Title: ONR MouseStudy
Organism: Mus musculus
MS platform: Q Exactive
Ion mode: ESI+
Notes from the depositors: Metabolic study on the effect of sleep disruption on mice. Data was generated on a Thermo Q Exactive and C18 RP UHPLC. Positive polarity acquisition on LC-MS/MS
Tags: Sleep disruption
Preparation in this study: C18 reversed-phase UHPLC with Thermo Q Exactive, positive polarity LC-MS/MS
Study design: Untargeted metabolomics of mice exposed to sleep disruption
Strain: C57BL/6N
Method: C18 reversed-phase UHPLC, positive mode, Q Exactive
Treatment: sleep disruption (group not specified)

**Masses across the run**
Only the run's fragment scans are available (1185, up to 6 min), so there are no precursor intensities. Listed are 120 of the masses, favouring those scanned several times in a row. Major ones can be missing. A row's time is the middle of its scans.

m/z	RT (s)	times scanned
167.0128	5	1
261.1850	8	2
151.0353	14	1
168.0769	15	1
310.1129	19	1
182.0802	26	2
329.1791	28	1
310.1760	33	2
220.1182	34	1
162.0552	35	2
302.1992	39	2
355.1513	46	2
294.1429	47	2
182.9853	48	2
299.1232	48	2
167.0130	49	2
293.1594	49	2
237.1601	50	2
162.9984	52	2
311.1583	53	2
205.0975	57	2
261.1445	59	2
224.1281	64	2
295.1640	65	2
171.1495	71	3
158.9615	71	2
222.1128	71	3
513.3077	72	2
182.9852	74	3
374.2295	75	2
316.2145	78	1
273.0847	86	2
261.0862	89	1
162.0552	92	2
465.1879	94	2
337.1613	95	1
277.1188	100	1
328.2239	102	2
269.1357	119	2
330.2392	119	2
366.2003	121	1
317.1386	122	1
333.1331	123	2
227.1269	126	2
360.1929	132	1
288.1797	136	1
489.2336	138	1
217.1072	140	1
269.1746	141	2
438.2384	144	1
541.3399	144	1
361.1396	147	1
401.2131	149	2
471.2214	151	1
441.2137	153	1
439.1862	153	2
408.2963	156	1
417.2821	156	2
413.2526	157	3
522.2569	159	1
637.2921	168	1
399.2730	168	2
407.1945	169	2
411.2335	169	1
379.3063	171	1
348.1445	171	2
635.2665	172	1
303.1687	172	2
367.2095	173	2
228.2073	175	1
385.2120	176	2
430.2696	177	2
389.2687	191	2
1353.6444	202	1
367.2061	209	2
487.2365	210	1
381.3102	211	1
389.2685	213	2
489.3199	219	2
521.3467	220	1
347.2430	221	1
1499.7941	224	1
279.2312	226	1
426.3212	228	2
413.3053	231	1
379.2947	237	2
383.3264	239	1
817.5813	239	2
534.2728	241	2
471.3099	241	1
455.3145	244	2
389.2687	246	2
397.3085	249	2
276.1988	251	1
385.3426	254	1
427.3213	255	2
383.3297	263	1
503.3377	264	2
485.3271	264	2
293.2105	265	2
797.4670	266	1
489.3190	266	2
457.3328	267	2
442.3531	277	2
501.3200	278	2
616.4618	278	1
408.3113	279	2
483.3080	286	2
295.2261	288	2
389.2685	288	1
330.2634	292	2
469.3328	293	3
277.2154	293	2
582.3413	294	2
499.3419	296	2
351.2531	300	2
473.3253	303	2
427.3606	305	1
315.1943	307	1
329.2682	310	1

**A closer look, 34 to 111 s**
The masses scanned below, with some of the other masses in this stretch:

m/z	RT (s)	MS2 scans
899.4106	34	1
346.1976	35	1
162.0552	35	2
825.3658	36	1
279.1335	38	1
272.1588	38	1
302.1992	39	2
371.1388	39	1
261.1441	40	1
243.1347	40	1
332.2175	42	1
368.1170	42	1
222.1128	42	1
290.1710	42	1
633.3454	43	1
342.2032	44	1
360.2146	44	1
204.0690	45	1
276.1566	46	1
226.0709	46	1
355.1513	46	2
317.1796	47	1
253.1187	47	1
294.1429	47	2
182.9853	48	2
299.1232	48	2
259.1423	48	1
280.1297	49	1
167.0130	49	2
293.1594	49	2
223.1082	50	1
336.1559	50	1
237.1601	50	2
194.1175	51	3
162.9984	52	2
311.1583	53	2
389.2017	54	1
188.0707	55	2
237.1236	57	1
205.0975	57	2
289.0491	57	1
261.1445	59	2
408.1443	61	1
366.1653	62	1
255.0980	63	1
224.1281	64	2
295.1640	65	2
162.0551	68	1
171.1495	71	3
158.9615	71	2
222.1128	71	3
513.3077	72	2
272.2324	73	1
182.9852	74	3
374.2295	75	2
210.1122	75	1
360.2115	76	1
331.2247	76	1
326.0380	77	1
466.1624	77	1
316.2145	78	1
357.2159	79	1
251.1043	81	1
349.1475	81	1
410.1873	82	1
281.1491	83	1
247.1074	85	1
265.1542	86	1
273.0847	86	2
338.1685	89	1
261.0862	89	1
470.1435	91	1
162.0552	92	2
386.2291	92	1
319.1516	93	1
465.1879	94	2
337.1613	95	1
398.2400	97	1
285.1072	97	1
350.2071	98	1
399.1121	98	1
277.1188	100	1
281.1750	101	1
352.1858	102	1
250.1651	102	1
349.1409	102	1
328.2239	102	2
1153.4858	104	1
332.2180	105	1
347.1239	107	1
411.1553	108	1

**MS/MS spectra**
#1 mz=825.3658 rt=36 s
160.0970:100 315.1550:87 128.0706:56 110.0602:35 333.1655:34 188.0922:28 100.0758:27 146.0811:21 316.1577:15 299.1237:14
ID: By mass alone: 146.0811 C6H12NO3+.

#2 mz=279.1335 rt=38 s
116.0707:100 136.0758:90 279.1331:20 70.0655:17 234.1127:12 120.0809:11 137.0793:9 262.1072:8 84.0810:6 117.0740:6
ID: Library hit: tyrosyl-proline; C14H18N2O4; [M+H]+; NC(Cc1ccc(O)cc1)C(=O)N1CCCC1C(=O)O.
Fragment ions:
- 279.1331 C14H19N2O4+ precursor
- 262.1072 C14H16NO4+ loss of NH3
- 234.1127 C13H16NO3+ loss of CH3NO
- 136.0758 C8H10NO+ tyrosine immonium
- 120.0809 C8H10N+ phenylalanine immonium
- 116.0707 C5H10NO2+ (*N1CCCC1C(=O)O)
- 84.0810 C5H10N+
- 70.0655 C4H8N+ pyrrolinium (proline/pyrrolidine immonium)

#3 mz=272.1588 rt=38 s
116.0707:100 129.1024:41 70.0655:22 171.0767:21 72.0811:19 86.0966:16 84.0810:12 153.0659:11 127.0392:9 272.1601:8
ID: C12H22N3O4+; most likely C12H21N3O4 as [M+H]+. No structure assigned. (p = 0.99).
Structure candidates for C12H21N3O4 [M+H]+, most likely first:
- Gly-Val-Pro, CC(C)C(NC(=O)CN)C(=O)N1CCCC1C(=O)O (0.13)
- CCC(C)C(NC(N)=O)C(=O)N1CCCC1C(=O)O (in silico) (0.04)
- other (0.83)
Fragment ions:
- 272.1601 C12H22N3O4+ precursor
- 171.0767 C7H11N2O3+
- 153.0659 C7H9N2O2+
- 129.1024 C6H13N2O+
- 127.0392 C6H7O3+
- 116.0707 C5H10NO2+
- 86.0966 C5H12N+
- 84.0810 C5H10N+
- 72.0811 C4H10N+
- 70.0655 C4H8N+

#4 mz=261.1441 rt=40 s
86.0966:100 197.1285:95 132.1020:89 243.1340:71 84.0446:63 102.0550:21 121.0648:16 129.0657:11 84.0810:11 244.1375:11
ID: C11H21N2O5+; most likely C11H20N2O5 as [M+H]+. No structure assigned. (p = 0.97). Likely class: Carboxylic acids and derivatives.
Structure candidates for C11H20N2O5 [M+H]+, most likely first:
- glutamylisoleucine, CCC(C)C(NC(=O)C(N)CCC(=O)O)C(=O)O (0.43)
- Glu-Leu, CC(C)CC(NC(=O)C(N)CCC(=O)O)C(=O)O (0.03)
- gamma-Glu-Ile, CCC(C)C(NC(=O)CCC(N)C(=O)O)C(=O)O (0.03)
- other (0.51)
Fragment ions:
- 243.1340 C11H19N2O4+ loss of H2O
- 197.1285 C10H17N2O2+ loss of CH2O2 + H2O
- 132.1020 C6H14NO2+
- 129.0657 C5H9N2O2+
- 121.0648 C8H9O+
- 102.0550 C4H8NO2+
- 86.0966 C5H12N+
- 84.0810 C5H10N+
- 84.0446 C4H6NO+

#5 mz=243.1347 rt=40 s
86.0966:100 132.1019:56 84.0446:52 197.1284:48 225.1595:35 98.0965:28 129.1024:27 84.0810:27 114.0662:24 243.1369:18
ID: Appears at about the same time as scan 4, and together they fit one molecule, C11H20N2O5, as [M+H]+ there and [M+H-H2O]+ here. That would make the ion C11H19N2O4+.
Fragment ions:
- 243.1369 C11H19N2O4+ precursor
- 197.1284 C10H17N2O2+ loss of CH2O2
- 132.1019 C6H14NO2+
- 129.1024 C6H13N2O+
- 98.0965 C6H12N+
- 86.0966 C5H12N+
- 84.0810 C5H10N+
- 84.0446 C4H6NO+

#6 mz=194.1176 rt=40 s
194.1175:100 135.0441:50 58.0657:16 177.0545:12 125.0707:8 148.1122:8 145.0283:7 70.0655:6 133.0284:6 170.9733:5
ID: Ion formula C11H16NO2+; adduct and structure open. (p = 1.00).
Fragment ions:
- 194.1175 C11H16NO2+ precursor
- 148.1122 C10H14N+ loss of CH2O2
- 135.0441 C8H7O2+ loss of C3H9N
- 70.0655 C4H8N+
- 58.0657 C3H8N+

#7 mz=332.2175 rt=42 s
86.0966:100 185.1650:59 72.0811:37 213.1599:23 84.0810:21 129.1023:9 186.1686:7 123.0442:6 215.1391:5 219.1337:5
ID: C15H30N3O5+; most likely C15H29N3O5 as [M+H]+. No structure assigned. (p = 0.98).
Structure candidates for C15H29N3O5 [M+H]+, most likely first:
- Leu-Val-Thr, CC(C)CC(N)C(=O)NC(C(=O)NC(C(=O)O)C(C)O)C(C)C (0.09)
- Ile-Val-Thr, CCC(C)C(N)C(=O)NC(C(=O)NC(C(=O)O)C(C)O)C(C)C (0.03)
- other (0.88)
Fragment ions:
- 219.1337 C9H19N2O4+
- 215.1391 C10H19N2O3+
- 213.1599 C11H21N2O2+
- 185.1650 C10H21N2O+
- 129.1023 C6H13N2O+
- 123.0442 C7H7O2+
- 86.0966 C5H12N+
- 84.0810 C5H10N+
- 72.0811 C4H10N+

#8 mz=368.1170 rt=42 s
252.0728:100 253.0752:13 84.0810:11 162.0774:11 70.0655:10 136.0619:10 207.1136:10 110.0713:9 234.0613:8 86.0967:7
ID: C14H18N5O7+; most likely C14H17N5O7 as [M+H]+. No structure assigned. (p = 0.96). Likely class: Purine nucleosides.
Structure candidates for C14H17N5O7 [M+H]+, most likely first:
- O=C(O)CC(Nc1ncnc2c1ncn2C1CC(O)C(CO)O1)C(=O)O (in silico) (0.21)
- other (0.79)
Fragment ions:
- 252.0728 C9H10N5O4+
- 207.1136 C11H15N2O2+
- 162.0774 C7H8N5+
- 136.0619 C5H6N5+
- 110.0713 C5H8N3+
- 86.0967 C5H12N+
- 84.0810 C5H10N+
- 70.0655 C4H8N+

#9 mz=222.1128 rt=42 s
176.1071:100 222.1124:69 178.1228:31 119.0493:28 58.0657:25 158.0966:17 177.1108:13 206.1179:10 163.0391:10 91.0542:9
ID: C12H16NO3+; most likely C12H15NO3 as [M+H]+. No structure assigned. (p = 0.90).
Fragment ions:
- 222.1124 C12H16NO3+ precursor
- 178.1228 C11H16NO+ loss of CO2
- 176.1071 C11H14NO+ loss of CH2O2
- 163.0391 C9H7O3+ loss of C3H9N
- 158.0966 C11H12N+ loss of CH2O2 + H2O
- 119.0493 C8H7O+
- 91.0542 C7H7+
- 58.0657 C3H8N+

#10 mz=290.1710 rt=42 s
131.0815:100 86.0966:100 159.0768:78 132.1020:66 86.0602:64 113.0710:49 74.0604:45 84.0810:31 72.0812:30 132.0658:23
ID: C12H24N3O5+; most likely C12H23N3O5 as [M+H]+. No structure assigned. (p = 0.95). Likely class: Carboxylic acids and derivatives.
Structure candidates for C12H23N3O5 [M+H]+, most likely first:
- Thr-Gly-Leu, CC(C)CC(NC(=O)CNC(=O)C(N)C(C)O)C(=O)O (0.28)
- Thr-Gly-Ile, CCC(C)C(NC(=O)CNC(=O)C(N)C(C)O)C(=O)O (0.13)
- other (0.59)
Fragment ions:
- 159.0768 C6H11N2O3+
- 132.1020 C6H14NO2+
- 132.0658 C5H10NO3+
- 131.0815 C5H11N2O2+
- 113.0710 C5H9N2O+
- 86.0966 C5H12N+
- 86.0602 C4H8NO+
- 84.0810 C5H10N+
- 74.0604 C3H8NO+
- 72.0812 C4H10N+

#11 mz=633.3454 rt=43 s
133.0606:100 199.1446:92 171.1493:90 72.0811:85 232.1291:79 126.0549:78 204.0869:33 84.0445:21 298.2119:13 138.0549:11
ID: C27H49N6O11+; most likely C27H48N6O11 as [M+H]+. No structure assigned. (p = 0.99). Likely class: Saccharolipids.
Structure candidates for C27H48N6O11 [M+H]+, most likely first:
- CC(=O)NC1C(NC(=O)CC(NC(=O)C(NC(=O)C(NC(=O)C(N)C(C)C)C(C)C)C(C)C)C(=O)O)OC(CO)C(O)C1O (in silico) (0.19)
- other (0.81)
Fragment ions:
- 298.2119 C15H28N3O3+
- 232.1291 C9H18N3O4+
- 199.1446 C10H19N2O2+
- 171.1493 C9H19N2O+
- 138.0549 C7H8NO2+
- 133.0606 C4H9N2O3+
- 126.0549 C6H8NO2+
- 84.0445 C4H6NO+
- 72.0811 C4H10N+

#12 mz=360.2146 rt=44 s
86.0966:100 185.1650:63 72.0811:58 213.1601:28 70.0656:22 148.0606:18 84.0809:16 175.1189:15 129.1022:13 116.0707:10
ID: C16H30N3O6+; most likely C16H29N3O6 as [M+H]+. No structure assigned. (p = 0.96).
Structure candidates for C16H29N3O6 [M+H]+, most likely first:
- Leu-Val-Glu, CC(C)CC(N)C(=O)NC(C(=O)NC(CCC(=O)O)C(=O)O)C(C)C (0.08)
- Val-Leu-Glu, CC(C)CC(NC(=O)C(N)C(C)C)C(=O)NC(CCC(=O)O)C(=O)O (0.06)
- other (0.86)
Fragment ions:
- 213.1601 C11H21N2O2+
- 185.1650 C10H21N2O+
- 148.0606 C5H10NO4+
- 129.1022 C6H13N2O+
- 116.0707 C5H10NO2+
- 86.0966 C5H12N+
- 84.0809 C5H10N+
- 72.0811 C4H10N+
- 70.0656 C4H8N+

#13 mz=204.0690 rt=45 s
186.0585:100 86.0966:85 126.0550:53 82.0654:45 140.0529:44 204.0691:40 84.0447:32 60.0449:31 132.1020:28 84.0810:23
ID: Ion formula C8H14NO3S+; adduct and structure open. (p = 0.97). Likely class: Carboxylic acids and derivatives.
Fragment ions:
- 204.0691 C8H14NO3S+ precursor
- 186.0585 C8H12NO2S+ loss of H2O
- 140.0529 C7H10NS+ loss of CH2O2 + H2O
- 132.1020 C6H14NO2+ loss of C2OS
- 126.0550 C6H8NO2+ loss of C2H6OS
- 86.0966 C5H12N+
- 84.0810 C5H10N+
- 84.0447 C4H6NO+
- 82.0654 C5H8N+
- 60.0449 C2H6NO+

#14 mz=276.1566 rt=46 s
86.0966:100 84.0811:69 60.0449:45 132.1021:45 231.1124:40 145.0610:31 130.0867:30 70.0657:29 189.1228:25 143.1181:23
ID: C11H22N3O5+; most likely C11H21N3O5 as [M+H]+. No structure assigned. This scan alone may not settle the call. (p = 0.83).
Fragment ions:
- 189.1228 C8H17N2O3+ loss of C3H5NO2
- 145.0610 C5H9N2O3+
- 143.1181 C7H15N2O+
- 132.1021 C6H14NO2+
- 130.0867 C6H12NO2+
- 86.0966 C5H12N+
- 84.0811 C5H10N+
- 70.0657 C4H8N+
- 60.0449 C2H6NO+

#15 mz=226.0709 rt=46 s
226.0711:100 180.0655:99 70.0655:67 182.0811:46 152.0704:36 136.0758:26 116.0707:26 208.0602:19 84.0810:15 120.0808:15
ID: C10H12NO5+; most likely C10H11NO5 as [M+H]+. No structure assigned. (p = 0.84).
Fragment ions:
- 226.0711 C10H12NO5+ precursor
- 208.0602 C10H10NO4+ loss of H2O
- 182.0811 C9H12NO3+ loss of CO2
- 180.0655 C9H10NO3+ loss of CH2O2
- 152.0704 C8H10NO2+ loss of C2H2O3
- 136.0758 C8H10NO+ loss of C2H2O4
- 120.0808 C8H10N+
- 70.0655 C4H8N+

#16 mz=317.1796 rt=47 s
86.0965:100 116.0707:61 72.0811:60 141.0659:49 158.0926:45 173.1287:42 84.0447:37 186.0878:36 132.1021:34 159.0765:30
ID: C13H25N4O5+; most likely C13H24N4O5 as [M+H]+. No structure assigned. (p = 0.95).
Fragment ions:
- 186.0878 C7H12N3O3+
- 173.1287 C8H17N2O2+
- 159.0765 C6H11N2O3+
- 158.0926 C6H12N3O2+
- 141.0659 C6H9N2O2+
- 132.1021 C6H14NO2+
- 116.0707 C5H10NO2+
- 86.0965 C5H12N+
- 84.0447 C4H6NO+
- 72.0811 C4H10N+

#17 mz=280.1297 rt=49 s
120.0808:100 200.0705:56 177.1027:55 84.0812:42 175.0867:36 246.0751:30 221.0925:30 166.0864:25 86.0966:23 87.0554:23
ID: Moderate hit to asparaginyl-phenylalanine, NC(=O)CC(N)C(=O)NC(Cc1ccccc1)C(=O)O; C13H17N3O4 as [M+H]+. The formula is firmer than the structure. Compound class: Organic acids and derivatives / Carboxylic acids and derivatives.
Fragment ions:
- 221.0925 C11H13N2O3+ loss of C2H5NO
- 200.0705 C12H10NO2+
- 177.1027 C10H13N2O+
- 175.0867 C10H11N2O+
- 166.0864 C9H12NO2+
- 120.0808 C8H10N+
- 87.0554 C3H7N2O+
- 86.0966 C5H12N+
- 84.0812 C5H10N+

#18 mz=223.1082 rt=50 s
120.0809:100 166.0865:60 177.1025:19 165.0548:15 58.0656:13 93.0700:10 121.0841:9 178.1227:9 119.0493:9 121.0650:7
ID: Putatively Glycyl-L-phenylalanine (C11H14N2O3, [M+H]+): NCC(=O)NC(Cc1ccccc1)C(=O)O. Compound class: Carboxylic acids and derivatives.
Fragment ions:
- 177.1025 C10H13N2O+ loss of CH2O2
- 166.0865 C9H12NO2+ (*NC(Cc1ccccc1)C(=O)O)
- 165.0548 C9H9O3+ loss of C2H6N2
- 121.0650 C8H9O+
- 120.0809 C8H10N+ phenylalanine immonium
- 119.0493 C8H7O+
- 93.0700 C7H9+ (*Cc1ccccc1)
- 58.0656 C3H8N+

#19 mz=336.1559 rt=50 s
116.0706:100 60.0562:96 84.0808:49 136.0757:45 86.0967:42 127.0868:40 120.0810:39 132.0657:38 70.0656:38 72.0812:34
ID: C16H22N3O5+; most likely C16H21N3O5 as [M+H]+. No structure assigned. (p = 0.94). Likely class: Carboxylic acids and derivatives.
Structure candidates for C16H21N3O5 [M+H]+, most likely first:
- Gly-Tyr-Pro, NCC(=O)NC(Cc1ccc(O)cc1)C(=O)N1CCCC1C(=O)O (0.48)
- other (0.52)
Fragment ions:
- 136.0757 C8H10NO+
- 132.0657 C5H10NO3+
- 127.0868 C6H11N2O+
- 120.0810 C8H10N+
- 116.0706 C5H10NO2+
- 86.0967 C5H12N+
- 84.0808 C5H10N+
- 72.0812 C4H10N+
- 70.0656 C4H8N+

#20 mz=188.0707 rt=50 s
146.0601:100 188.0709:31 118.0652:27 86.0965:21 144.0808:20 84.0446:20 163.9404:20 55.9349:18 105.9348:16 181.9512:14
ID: Ion formula C11H10NO2+; adduct and structure open. Possibly formed in the source. (p = 0.99).
Fragment ions:
- 188.0709 C11H10NO2+ precursor
- 146.0601 C9H8NO+ loss of C2H2O
- 144.0808 C10H10N+ loss of CO2
- 118.0652 C8H8N+ loss of C3H2O2
- 84.0446 C4H6NO+

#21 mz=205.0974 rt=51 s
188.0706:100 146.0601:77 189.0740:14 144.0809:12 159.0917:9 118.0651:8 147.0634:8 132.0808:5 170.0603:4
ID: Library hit: Tryptophan; C11H12N2O2; [M+H]+; [nH]1cc(CC(N)C(=O)O)c2ccccc12. The isomer O=C(O)CNCc1c[nH]c2ccccc12 fits about as well. (Organoheterocyclic compounds > Indoles and derivatives).
Fragment ions:
- 188.0706 C11H10NO2+ loss of NH3
- 170.0603 C11H8NO+ loss of H2O + NH3
- 159.0917 C10H11N2+ loss of CH2O2
- 146.0601 C9H8NO+ loss of C2H5NO
- 144.0809 C10H10N+ loss of CH3NO2
- 132.0808 C9H10N+ loss of C2H3NO2
- 118.0651 C8H8N+ loss of C3H5NO2

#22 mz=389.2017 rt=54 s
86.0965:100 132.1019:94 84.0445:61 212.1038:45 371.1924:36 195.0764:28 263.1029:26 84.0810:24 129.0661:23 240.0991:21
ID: C16H29N4O7+; most likely C16H28N4O7 as [M+H]+. No structure assigned. (p = 0.98). Likely class: Carboxylic acids and derivatives.
Structure candidates for C16H28N4O7 [M+H]+, most likely first:
- Gln-Glu-Leu, CC(C)CC(NC(=O)C(CCC(=O)O)NC(=O)C(N)CCC(N)=O)C(=O)O (0.34)
- Gln-Glu-Ile, CCC(C)C(NC(=O)C(CCC(=O)O)NC(=O)C(N)CCC(N)=O)C(=O)O (0.09)
- Glu-Gln-Leu, CC(C)CC(NC(=O)C(CCC(N)=O)NC(=O)C(N)CCC(=O)O)C(=O)O (0.08)
- other (0.49)
Fragment ions:
- 371.1924 C16H27N4O6+ loss of H2O
- 263.1029 C13H15N2O4+
- 212.1038 C9H14N3O3+
- 195.0764 C9H11N2O3+
- 132.1019 C6H14NO2+
- 129.0661 C5H9N2O2+
- 86.0965 C5H12N+
- 84.0810 C5H10N+
- 84.0445 C4H6NO+

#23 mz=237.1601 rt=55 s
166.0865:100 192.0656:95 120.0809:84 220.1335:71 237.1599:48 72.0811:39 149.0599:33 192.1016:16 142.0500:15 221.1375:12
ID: C13H21N2O2+; most likely C13H20N2O2 as [M+H]+. No structure assigned. (p = 0.97).
Structure candidates for C13H20N2O2 [M+H]+, most likely first:
- N-(4-aminobutyl)-3-(2-hydroxyphenyl)propanamide, NCCCCNC(=O)CCc1ccccc1O (0.19)
- N-(4-aminobutyl)-3-(4-hydroxyphenyl)propanimidic acid, NCCCCNC(=O)CCc1ccc(O)cc1 (0.18)
- other (0.63)
Fragment ions:
- 237.1599 C13H21N2O2+ precursor
- 220.1335 C13H18NO2+ loss of NH3
- 192.1016 C11H14NO2+ loss of C2H7N
- 166.0865 C9H12NO2+ loss of C4H9N
- 149.0599 C9H9O2+ loss of C4H12N2
- 120.0809 C8H10N+
- 72.0811 C4H10N+

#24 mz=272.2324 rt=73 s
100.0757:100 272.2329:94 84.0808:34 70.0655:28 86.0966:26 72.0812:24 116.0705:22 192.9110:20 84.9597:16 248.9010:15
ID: Ion formula C14H30N3O2+; adduct and structure open. (p = 0.93).
Fragment ions:
- 272.2329 C14H30N3O2+ precursor
- 116.0705 C5H10NO2+
- 100.0757 C5H10NO+
- 86.0966 C5H12N+
- 84.0808 C5H10N+
- 72.0812 C4H10N+
- 70.0655 C4H8N+

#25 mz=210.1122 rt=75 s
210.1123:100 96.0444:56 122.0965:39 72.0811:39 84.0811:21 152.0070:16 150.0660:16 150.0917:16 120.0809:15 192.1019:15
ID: Ion formula C11H16NO3+; adduct and structure open. (p = 0.92).
Fragment ions:
- 210.1123 C11H16NO3+ precursor
- 192.1019 C11H14NO2+ loss of H2O
- 150.0917 C9H12NO+ loss of C2H4O2
- 122.0965 C8H12N+ loss of C3H4O3
- 120.0809 C8H10N+ loss of C3H6O3
- 96.0444 C5H6NO+
- 84.0811 C5H10N+
- 72.0811 C4H10N+

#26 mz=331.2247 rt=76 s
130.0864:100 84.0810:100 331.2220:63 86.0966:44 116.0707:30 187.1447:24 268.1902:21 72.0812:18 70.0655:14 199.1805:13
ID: C16H31N2O5+; most likely C16H30N2O5 as [M+H]+. No structure assigned. (p = 0.93). Likely class: Carboxylic acids and derivatives.
Structure candidates for C16H30N2O5 [M+H]+, most likely first:
- NC(CCCCNC(=O)CCCCCCCCC(=O)O)C(=O)O (in silico) (0.12)
- NCCCCC(NC(=O)CCCCCCCCC(=O)O)C(=O)O (in silico) (0.07)
- other (0.81)
Fragment ions:
- 331.2220 C16H31N2O5+ precursor
- 268.1902 C15H26NO3+ loss of CH5NO2
- 199.1805 C11H23N2O+
- 187.1447 C9H19N2O2+
- 130.0864 C6H12NO2+
- 116.0707 C5H10NO2+
- 86.0966 C5H12N+
- 84.0810 C5H10N+
- 72.0812 C4H10N+
- 70.0655 C4H8N+

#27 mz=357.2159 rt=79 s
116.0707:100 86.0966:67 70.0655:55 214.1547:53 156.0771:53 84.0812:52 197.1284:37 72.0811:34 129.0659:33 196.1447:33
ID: C16H29N4O5+; most likely C16H28N4O5 as [M+H]+. No structure assigned. (p = 0.96). Likely class: Carboxylic acids and derivatives.
Structure candidates for C16H28N4O5 [M+H]+, most likely first:
- Gln-Ile-Pro, CCC(C)C(NC(=O)C(N)CCC(N)=O)C(=O)N1CCCC1C(=O)O (0.14)
- Gln-Leu-Pro, CC(C)CC(NC(=O)C(N)CCC(N)=O)C(=O)N1CCCC1C(=O)O (0.08)
- other (0.78)
Fragment ions:
- 214.1547 C10H20N3O2+
- 197.1284 C10H17N2O2+
- 196.1447 C10H18N3O+
- 156.0771 C6H10N3O2+
- 129.0659 C5H9N2O2+
- 116.0707 C5H10NO2+
- 86.0966 C5H12N+
- 84.0812 C5H10N+
- 72.0811 C4H10N+
- 70.0655 C4H8N+

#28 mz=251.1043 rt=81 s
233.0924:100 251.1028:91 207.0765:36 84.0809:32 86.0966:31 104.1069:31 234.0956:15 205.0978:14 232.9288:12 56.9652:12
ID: Ion formula C12H15N2O4+; adduct and structure open. (p = 0.96).
Fragment ions:
- 251.1028 C12H15N2O4+ precursor
- 233.0924 C12H13N2O3+ loss of H2O
- 207.0765 C10H11N2O3+ loss of C2H4O
- 205.0978 C11H13N2O2+ loss of CH2O2
- 84.0809 C5H10N+

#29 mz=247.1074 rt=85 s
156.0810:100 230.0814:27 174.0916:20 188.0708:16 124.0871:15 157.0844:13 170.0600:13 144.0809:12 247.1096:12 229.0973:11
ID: C13H15N2O3+; most likely C13H14N2O3 as [M+H]+. No structure assigned. (p = 0.95).
Structure candidates for C13H14N2O3 [M+H]+, most likely first:
- O=C(O)C1Cc2c([nH]c3ccccc23)C(CO)N1 (0.43)
- 2-amino-5-(1H-indol-3-yl)-4-oxopentanoic acid, NC(CC(=O)Cc1c[nH]c2ccccc12)C(=O)O (0.04)
- other (0.53)
Fragment ions:
- 247.1096 C13H15N2O3+ precursor
- 230.0814 C13H12NO3+ loss of NH3
- 229.0973 C13H13N2O2+ loss of H2O
- 188.0708 C11H10NO2+ loss of C2H5NO
- 174.0916 C11H12NO+ loss of C2H3NO2
- 170.0600 C11H8NO+ loss of C2H7NO2
- 156.0810 C11H10N+ loss of C2H5NO3
- 144.0809 C10H10N+

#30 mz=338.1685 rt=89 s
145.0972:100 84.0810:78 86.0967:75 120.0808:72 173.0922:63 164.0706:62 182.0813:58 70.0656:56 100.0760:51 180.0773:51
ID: C16H24N3O5+; most likely C16H23N3O5 as [M+H]+. No structure assigned. (p = 0.92).
Fragment ions:
- 182.0813 C9H12NO3+
- 180.0773 C8H10N3O2+
- 173.0922 C7H13N2O3+
- 164.0706 C9H10NO2+
- 145.0972 C6H13N2O2+
- 120.0808 C8H10N+
- 100.0760 C5H10NO+
- 86.0967 C5H12N+
- 84.0810 C5H10N+
- 70.0656 C4H8N+

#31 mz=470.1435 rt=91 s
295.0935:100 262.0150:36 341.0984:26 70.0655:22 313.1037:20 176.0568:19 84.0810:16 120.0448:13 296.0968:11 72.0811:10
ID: C20H20N7O7+; most likely C20H19N7O7 as [M+H]+. No structure assigned. (p = 0.93). Likely class: Carboxylic acids and derivatives.
Structure candidates for C20H19N7O7 [M+H]+, most likely first:
- N=c1nc(O)c2nc(CN(C=O)c3ccc(C(=O)NC(CCC(=O)O)C(=O)O)cc3)cnc2[nH]1 (0.10)
- other (0.90)
Fragment ions:
- 341.0984 C15H13N6O4+
- 176.0568 C7H6N5O+
- 120.0448 C7H6NO+
- 84.0810 C5H10N+
- 72.0811 C4H10N+
- 70.0655 C4H8N+

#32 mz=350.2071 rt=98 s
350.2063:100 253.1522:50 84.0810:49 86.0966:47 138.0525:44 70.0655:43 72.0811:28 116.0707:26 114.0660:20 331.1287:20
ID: C16H29N3NaO4+; most likely C16H29N3O4 as [M+Na]+. No structure assigned. (p = 0.91).
Fragment ions:
- 350.2063 C16H29N3NaO4+ precursor
- 253.1522 C11H22N2NaO3+ loss of C5H7NO
- 138.0525 C5H9NNaO2+
- 116.0707 C5H10NO2+
- 114.0660 C4H8N3O+
- 86.0966 C5H12N+
- 84.0810 C5H10N+
- 72.0811 C4H10N+
- 70.0655 C4H8N+

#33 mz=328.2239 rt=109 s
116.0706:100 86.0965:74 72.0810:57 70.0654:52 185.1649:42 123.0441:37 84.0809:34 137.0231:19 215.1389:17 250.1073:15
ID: Appears at about the same time as scan 32, and together they fit one molecule, C16H29N3O4, as [M+Na]+ there and [M+H]+ here. So this ion is probably C16H30N3O4+.
Fragment ions:
- 215.1389 C10H19N2O3+
- 185.1649 C10H21N2O+
- 137.0231 C7H5O3+
- 123.0441 C7H7O2+
- 116.0706 C5H10NO2+
- 86.0965 C5H12N+
- 84.0809 C5H10N+
- 72.0810 C4H10N+
- 70.0654 C4H8N+

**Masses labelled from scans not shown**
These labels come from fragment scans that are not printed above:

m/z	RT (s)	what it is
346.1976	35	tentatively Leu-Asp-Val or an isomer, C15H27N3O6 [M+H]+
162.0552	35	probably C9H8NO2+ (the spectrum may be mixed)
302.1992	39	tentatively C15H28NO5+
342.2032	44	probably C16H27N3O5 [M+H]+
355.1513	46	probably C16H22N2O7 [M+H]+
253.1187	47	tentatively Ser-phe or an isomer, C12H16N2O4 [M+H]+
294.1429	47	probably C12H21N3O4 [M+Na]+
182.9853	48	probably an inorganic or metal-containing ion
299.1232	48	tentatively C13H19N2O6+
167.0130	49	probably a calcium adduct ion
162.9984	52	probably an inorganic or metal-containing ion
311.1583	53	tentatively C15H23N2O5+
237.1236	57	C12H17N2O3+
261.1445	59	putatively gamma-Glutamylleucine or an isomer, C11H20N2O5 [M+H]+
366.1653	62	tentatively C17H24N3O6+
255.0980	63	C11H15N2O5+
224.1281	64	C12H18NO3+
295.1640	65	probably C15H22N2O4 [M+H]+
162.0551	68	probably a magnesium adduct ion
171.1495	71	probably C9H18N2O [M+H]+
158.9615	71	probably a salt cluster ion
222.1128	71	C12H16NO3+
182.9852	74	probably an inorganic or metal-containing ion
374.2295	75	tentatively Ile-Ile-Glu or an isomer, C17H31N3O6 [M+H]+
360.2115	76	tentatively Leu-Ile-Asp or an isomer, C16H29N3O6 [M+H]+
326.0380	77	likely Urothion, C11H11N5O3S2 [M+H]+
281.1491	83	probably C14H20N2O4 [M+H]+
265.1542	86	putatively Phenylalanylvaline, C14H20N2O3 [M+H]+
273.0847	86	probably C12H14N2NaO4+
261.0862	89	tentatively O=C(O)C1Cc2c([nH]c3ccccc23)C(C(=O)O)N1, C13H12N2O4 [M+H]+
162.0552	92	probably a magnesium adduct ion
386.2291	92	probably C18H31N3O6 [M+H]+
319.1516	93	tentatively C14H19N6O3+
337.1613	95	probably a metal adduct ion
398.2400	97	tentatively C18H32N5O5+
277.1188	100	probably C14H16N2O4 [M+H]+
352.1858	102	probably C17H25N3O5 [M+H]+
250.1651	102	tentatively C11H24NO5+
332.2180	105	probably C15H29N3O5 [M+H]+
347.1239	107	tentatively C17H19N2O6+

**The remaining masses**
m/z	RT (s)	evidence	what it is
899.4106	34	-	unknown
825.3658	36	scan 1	unknown
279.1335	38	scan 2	putatively tyrosyl-proline, C14H18N2O4 [M+H]+
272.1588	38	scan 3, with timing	probably [M+H-H2O]+ of the molecule that gives 290.1710 (C12H23N3O5)
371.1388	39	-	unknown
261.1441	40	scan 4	probably C11H20N2O5 [M+H]+
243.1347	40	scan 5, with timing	probably [M+H-H2O]+ of the molecule that gives 261.1441 (C11H20N2O5)
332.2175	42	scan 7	probably C15H29N3O5 [M+H]+
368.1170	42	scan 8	probably C14H17N5O7 [M+H]+
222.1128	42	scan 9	probably C12H15NO3 [M+H]+
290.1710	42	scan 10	probably C12H23N3O5 [M+H]+
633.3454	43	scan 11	probably C27H48N6O11 [M+H]+
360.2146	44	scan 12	probably C16H29N3O6 [M+H]+
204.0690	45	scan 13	C8H14NO3S+
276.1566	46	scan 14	probably C11H21N3O5 [M+H]+
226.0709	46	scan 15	probably C10H11NO5 [M+H]+
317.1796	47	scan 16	probably C13H24N4O5 [M+H]+
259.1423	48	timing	probably [M+Na]+ of the molecule that gives 237.1601 (C13H20N2O2)
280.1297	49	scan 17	tentatively asparaginyl-phenylalanine or an isomer, C13H17N3O4 [M+H]+
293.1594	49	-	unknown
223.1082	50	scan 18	putatively Glycyl-L-phenylalanine, C11H14N2O3 [M+H]+
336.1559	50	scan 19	probably C16H21N3O5 [M+H]+
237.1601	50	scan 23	probably C13H20N2O2 [M+H]+
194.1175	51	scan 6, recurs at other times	C11H16NO2+ (perhaps background, or a peak's tail)
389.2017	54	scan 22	probably C16H28N4O7 [M+H]+
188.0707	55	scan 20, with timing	probably [M+H-NH3]+ of the molecule that gives 205.0975 (putatively Tryptophan or an isomer)
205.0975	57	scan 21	putatively Tryptophan or an isomer, C11H12N2O2 [M+H]+
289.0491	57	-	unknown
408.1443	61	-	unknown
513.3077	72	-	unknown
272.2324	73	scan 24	C14H30N3O2+
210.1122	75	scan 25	C11H16NO3+
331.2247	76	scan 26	probably C16H30N2O5 [M+H]+
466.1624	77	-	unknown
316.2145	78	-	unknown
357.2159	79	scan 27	probably C16H28N4O5 [M+H]+
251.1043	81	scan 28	C12H15N2O4+
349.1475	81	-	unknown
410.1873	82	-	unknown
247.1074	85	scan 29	probably C13H14N2O3 [M+H]+
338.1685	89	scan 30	probably C16H23N3O5 [M+H]+
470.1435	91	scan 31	probably C20H19N7O7 [M+H]+
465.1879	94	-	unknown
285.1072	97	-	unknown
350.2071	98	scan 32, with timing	probably [M+Na]+ of the molecule that gives 328.2239 (C16H29N3O4)
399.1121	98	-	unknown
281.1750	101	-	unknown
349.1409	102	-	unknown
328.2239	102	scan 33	probably C16H29N3O4 [M+H]+
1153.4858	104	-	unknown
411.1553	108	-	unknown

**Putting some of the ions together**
- At 40 s, 2 masses probably come from one molecule, C11H20N2O5: 261.1441 [M+H]+ and 243.1347 [M+H-H2O]+.
- At 42 s, 2 masses probably come from one molecule, C12H23N3O5: 290.1710 [M+H]+ and 272.1588 [M+H-H2O]+.
- At 50 s, 2 masses probably come from one molecule, C13H20N2O2: 237.1601 [M+H]+ and 259.1423 [M+Na]+.
- At 57 s, 2 masses probably come from one molecule, putatively Tryptophan or an isomer (C11H12N2O2): 205.0975 [M+H]+ and 188.0707 [M+H-NH3]+.
- At 102 s, 2 masses probably come from one molecule, C16H29N3O4: 328.2239 [M+H]+ and 350.2071 [M+Na]+.